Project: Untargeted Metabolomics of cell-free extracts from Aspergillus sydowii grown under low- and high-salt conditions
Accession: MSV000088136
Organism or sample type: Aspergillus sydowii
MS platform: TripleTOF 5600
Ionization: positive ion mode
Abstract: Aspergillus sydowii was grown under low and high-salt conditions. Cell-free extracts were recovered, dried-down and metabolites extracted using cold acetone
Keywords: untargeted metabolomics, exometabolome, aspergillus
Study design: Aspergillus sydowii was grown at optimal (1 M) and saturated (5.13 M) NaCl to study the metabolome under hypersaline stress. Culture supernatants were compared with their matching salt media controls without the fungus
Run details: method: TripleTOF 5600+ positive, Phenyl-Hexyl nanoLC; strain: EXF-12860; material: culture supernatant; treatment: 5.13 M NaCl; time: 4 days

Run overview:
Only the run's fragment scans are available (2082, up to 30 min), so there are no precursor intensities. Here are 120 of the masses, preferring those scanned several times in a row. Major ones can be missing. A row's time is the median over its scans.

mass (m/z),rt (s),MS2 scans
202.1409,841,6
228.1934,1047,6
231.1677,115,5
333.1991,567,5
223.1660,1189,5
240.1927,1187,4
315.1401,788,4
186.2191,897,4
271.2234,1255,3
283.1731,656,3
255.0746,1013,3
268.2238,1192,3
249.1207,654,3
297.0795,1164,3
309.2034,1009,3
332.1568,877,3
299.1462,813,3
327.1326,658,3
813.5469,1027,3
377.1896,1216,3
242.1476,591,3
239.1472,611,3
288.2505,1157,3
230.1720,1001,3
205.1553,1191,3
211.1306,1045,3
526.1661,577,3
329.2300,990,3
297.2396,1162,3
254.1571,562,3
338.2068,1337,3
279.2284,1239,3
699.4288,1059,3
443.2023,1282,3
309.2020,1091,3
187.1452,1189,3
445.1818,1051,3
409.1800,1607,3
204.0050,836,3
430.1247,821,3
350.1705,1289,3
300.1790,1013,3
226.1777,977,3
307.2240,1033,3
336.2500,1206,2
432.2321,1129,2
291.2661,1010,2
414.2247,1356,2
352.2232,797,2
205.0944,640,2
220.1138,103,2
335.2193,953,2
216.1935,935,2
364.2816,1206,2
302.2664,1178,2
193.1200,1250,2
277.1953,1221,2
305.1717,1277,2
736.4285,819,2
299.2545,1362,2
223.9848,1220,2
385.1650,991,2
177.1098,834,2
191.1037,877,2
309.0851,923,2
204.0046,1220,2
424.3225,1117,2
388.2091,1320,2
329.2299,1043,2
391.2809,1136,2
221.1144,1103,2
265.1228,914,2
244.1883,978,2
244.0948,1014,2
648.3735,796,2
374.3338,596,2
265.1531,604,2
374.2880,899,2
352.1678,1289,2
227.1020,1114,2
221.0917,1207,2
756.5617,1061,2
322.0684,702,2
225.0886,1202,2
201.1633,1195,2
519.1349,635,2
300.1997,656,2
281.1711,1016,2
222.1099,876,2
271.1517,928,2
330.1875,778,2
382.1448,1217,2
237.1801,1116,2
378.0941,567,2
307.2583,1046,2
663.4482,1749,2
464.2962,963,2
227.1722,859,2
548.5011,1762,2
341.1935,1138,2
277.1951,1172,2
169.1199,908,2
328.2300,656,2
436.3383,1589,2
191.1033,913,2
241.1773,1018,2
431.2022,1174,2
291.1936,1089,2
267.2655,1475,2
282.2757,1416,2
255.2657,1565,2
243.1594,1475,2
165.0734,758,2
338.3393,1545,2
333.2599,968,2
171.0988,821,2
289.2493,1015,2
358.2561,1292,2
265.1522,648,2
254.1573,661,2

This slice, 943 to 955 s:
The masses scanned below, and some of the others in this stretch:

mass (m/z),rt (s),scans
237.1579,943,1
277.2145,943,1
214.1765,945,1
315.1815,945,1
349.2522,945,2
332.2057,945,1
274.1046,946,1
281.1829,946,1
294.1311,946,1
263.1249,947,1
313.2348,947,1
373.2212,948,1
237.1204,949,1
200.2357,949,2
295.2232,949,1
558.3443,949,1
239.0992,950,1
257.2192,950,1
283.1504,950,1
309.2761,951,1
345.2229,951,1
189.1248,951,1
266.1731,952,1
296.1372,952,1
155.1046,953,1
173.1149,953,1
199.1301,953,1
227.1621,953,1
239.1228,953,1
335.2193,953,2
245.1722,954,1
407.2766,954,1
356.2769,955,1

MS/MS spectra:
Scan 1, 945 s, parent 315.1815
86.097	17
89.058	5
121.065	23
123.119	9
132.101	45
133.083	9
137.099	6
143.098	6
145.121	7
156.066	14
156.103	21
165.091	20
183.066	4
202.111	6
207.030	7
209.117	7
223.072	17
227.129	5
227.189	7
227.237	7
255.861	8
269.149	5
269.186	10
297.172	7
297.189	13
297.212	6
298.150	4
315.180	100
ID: Losses from the precursor: H2O to 297.172. Small ions: 121.065 C8H9O+, 86.097 C5H12N+. Possible markers: 86.097 (leucine or isoleucine immonium). No confident formula. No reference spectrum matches.

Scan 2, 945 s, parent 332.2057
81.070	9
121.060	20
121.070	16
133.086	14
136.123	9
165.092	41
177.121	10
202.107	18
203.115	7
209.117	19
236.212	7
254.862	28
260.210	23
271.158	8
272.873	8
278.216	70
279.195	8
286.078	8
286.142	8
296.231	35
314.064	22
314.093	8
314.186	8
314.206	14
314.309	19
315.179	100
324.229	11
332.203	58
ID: Losses from the precursor: HCl to 296.231. Small ions: 133.086 C6H13O3+, 81.070 C6H9+. No confident formula. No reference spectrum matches.

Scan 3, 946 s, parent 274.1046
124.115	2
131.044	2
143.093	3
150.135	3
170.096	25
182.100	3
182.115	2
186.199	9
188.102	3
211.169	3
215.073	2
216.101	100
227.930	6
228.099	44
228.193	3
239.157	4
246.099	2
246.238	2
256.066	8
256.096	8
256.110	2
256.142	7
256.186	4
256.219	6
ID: Ion C15H16NO4+, likely [M+H]+ of C15H15NO4; structure open.
Peaks: 170.096 = C12H12N+ loss of C3H4O4; 216.101 = C13H14NO2+ loss of C2H2O2; 256.096 = C15H14NO3+ loss of H2O
Ranked candidates for C15H15NO4 [M+H]+: 11% 2-[(2-hydroxyacetyl)amino]-3-naphthalen-2-ylpropanoic acid, O=C(CO)NC(Cc1ccc2ccccc2c1)C(=O)O (in silico); 89% something else

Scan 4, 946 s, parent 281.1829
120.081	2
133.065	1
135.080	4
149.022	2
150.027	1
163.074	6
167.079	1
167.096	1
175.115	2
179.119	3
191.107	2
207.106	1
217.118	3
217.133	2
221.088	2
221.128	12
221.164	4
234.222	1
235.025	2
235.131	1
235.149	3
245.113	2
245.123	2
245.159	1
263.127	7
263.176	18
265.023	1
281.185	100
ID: Best ion formula, uncertain: C15H25N2O3+. A better scan would help confirm this.
Peaks: 120.081 = C8H10N+ loss of C7H15NO3; 133.065 = C9H9O+ loss of C6H16N2O2; 135.080 = C9H11O+ loss of C6H14N2O2; 149.022 = C8H5O3+; 179.119 = C10H15N2O+ loss of C5H10O2; 191.107 = C12H15O2+ loss of C3H10N2O; 217.133 = C13H17N2O+; 221.128 = C12H17N2O2+ loss of C3H8O; 221.164 = C13H21N2O+ loss of C2H4O2; 235.131 = C14H19O3+ loss of CH6N2; 263.176 = C15H23N2O2+ loss of H2O; 281.185 = C15H25N2O3+ (precursor)

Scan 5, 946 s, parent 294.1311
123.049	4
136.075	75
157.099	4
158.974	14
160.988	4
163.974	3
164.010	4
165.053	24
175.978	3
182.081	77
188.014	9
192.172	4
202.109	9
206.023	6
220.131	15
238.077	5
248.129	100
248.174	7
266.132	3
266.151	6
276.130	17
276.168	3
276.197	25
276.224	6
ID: Ion C15H20NO5+, likely [M+H]+ of C15H19NO5; structure open. Likely class: Carboxylic acids and derivatives.
Peaks: 136.075 = C8H10NO+ loss of C7H10O4; 165.053 = C9H9O3+ loss of C6H11NO2; 182.081 = C9H12NO3+ loss of C6H8O2; 220.131 = C13H18NO2+ loss of C2H2O3; 248.129 = C14H18NO3+ loss of CH2O2

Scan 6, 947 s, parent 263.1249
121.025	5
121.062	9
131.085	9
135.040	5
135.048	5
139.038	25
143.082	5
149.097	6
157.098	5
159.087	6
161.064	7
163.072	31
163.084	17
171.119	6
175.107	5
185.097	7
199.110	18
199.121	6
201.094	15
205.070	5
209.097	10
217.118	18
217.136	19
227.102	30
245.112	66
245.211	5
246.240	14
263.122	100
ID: Losses from the precursor: CH2O2 + H2O to 199.110, C5H8O4 to 131.085. Small ions: 149.097 C10H13O+. No confident formula. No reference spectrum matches.

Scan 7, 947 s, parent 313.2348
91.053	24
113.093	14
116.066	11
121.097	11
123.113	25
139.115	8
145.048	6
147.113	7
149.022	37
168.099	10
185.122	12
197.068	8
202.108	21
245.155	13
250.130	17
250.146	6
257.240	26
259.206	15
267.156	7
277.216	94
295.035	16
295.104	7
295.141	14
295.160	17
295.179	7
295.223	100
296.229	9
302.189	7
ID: Ion C18H33O4+, likely [M+H]+ of C18H32O4; structure open.

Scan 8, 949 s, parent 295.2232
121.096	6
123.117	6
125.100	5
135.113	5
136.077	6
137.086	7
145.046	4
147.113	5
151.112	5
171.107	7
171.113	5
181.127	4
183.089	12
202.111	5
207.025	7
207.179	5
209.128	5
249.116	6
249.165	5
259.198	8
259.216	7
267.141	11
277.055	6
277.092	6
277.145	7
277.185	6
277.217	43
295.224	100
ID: Small ions: 121.096 C4H13N2O2+. No confident formula. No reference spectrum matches.

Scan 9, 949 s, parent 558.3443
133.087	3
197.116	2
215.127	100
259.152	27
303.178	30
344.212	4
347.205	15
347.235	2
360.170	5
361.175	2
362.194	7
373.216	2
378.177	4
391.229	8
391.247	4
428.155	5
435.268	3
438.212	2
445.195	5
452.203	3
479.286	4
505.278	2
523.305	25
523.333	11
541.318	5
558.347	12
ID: Ion C25H52NO12+, likely [M+NH4]+ of C25H48O12; structure open. A better scan would help confirm this.
Peaks: 215.127 = C11H19O4+; 303.178 = C15H27O6+; 541.318 = C25H49O12+ loss of NH3; 558.347 = C25H52NO12+ (precursor)
Ranked candidates for C25H48O12 [M+NH4]+: 11% O=C(O)CCCCCCCC(=O)OCCOCCOCCOCCOCCOCCOCCOCCO (in silico); 8% O=C(CCCCCCCC(=O)OCCOCCOCCOCCO)OCCOCCOCCOCCO (in silico); 81% something else

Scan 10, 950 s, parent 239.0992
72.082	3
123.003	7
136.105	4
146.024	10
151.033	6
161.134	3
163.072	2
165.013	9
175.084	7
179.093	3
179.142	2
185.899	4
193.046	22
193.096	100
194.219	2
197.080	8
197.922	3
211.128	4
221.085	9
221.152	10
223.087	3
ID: Best ion formula, uncertain: C11H15N2O4+.
Peaks: 193.096 = C10H13N2O2+ loss of CH2O2; 197.080 = C10H13O4+ loss of CH2N2
Ranked candidates for C11H14N2O4 [M+H]+: 35% CC(C)C(NC(=O)c1ccc[nH]c1=O)C(=O)O; 65% something else

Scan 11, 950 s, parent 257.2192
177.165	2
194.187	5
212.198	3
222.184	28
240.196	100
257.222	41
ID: Ion formula C14H29N2O2+; adduct and structure open.
Peaks: 222.184 = C14H24NO+ loss of H2O + NH3; 240.196 = C14H26NO2+ loss of NH3; 257.222 = C14H29N2O2+ (precursor)
Ranked candidates for C14H28N2O2 [M+H]+: 24% tetradecanediamide, NC(=O)CCCCCCCCCCCCC(N)=O; 76% something else

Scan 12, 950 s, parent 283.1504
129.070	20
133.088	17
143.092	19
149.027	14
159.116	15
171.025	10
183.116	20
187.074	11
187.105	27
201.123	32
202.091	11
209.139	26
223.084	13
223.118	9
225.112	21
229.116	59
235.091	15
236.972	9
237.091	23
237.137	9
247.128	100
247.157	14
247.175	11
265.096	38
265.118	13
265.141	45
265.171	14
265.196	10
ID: Best ion formula, uncertain: C15H23O5+.

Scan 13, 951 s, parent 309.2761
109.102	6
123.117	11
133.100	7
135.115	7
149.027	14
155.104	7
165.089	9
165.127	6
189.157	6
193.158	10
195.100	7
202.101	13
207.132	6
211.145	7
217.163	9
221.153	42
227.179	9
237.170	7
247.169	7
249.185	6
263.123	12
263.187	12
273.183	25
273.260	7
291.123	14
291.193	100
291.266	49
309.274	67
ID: Small ions: 109.102 C8H13+. No confident formula. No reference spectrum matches.

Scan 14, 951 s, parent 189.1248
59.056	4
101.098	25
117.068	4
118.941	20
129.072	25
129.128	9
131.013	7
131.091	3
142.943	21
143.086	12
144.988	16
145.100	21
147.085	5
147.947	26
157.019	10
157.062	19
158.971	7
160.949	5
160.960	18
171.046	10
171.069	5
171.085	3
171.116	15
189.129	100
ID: Best ion formula, uncertain: C13H17O+. A better scan would help confirm this.

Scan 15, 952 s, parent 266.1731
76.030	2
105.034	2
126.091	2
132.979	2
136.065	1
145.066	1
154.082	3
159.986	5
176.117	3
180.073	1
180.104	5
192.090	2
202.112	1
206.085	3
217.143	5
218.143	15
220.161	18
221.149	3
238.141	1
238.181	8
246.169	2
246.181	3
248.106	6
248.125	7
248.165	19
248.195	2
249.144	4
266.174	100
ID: Ion C15H24NO3+, likely [M+H]+ of C15H23NO3; structure open.

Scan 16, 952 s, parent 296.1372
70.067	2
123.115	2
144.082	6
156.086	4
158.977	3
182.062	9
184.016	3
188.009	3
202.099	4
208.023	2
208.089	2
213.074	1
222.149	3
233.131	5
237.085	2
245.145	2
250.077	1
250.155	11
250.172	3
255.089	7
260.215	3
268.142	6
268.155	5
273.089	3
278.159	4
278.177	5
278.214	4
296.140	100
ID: Best ion formula, uncertain: C17H18N3O2+.

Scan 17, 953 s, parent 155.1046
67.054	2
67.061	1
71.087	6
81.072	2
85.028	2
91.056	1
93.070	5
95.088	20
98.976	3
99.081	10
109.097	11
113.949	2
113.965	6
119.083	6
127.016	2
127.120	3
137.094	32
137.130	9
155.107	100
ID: Best ion formula, uncertain: C9H15O2+. A better scan would help confirm this.

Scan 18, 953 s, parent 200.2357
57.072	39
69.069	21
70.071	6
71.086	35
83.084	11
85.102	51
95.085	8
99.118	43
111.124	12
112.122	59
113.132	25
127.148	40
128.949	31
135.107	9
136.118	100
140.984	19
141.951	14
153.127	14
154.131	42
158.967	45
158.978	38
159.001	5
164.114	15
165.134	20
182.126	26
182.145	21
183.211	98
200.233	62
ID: Losses from the precursor: NH3 to 183.211. Small ions: 127.148 C9H19+, 113.132 C8H17+. No confident formula. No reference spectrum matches.

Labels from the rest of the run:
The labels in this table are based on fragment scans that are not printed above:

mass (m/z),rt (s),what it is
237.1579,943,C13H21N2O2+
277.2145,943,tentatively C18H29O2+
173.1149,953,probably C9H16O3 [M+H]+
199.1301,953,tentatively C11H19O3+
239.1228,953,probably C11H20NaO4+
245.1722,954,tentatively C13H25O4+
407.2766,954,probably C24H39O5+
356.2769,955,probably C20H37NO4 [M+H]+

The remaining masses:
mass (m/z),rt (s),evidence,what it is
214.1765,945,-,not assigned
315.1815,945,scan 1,not assigned
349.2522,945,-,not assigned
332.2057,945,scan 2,not assigned
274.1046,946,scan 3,probably C15H15NO4 [M+H]+
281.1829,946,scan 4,tentatively C15H25N2O3+
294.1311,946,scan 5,probably C15H19NO5 [M+H]+
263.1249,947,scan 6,not assigned
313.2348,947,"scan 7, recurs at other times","probably C18H32O4 [M+H]+ (perhaps background, or a peak's tail)"
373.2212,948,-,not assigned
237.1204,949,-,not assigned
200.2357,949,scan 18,not assigned
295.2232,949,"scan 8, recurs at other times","not assigned (perhaps background, or a peak's tail)"
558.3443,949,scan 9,probably C25H48O12 [M+NH4]+
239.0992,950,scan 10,tentatively C11H15N2O4+
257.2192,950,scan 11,C14H29N2O2+
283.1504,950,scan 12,tentatively C15H23O5+
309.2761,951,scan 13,not assigned
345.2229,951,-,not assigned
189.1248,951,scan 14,tentatively C13H17O+
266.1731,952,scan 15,probably C15H23NO3 [M+H]+
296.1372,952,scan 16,tentatively C17H18N3O2+
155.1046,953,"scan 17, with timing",probably [M+H-H2O]+ of the molecule that gives 173.1149 (C9H16O3)
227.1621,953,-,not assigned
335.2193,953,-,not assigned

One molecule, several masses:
- At 953 s, 2 masses probably come from one molecule, C9H16O3: 173.1149 [M+H]+ and 155.1046 [M+H-H2O]+.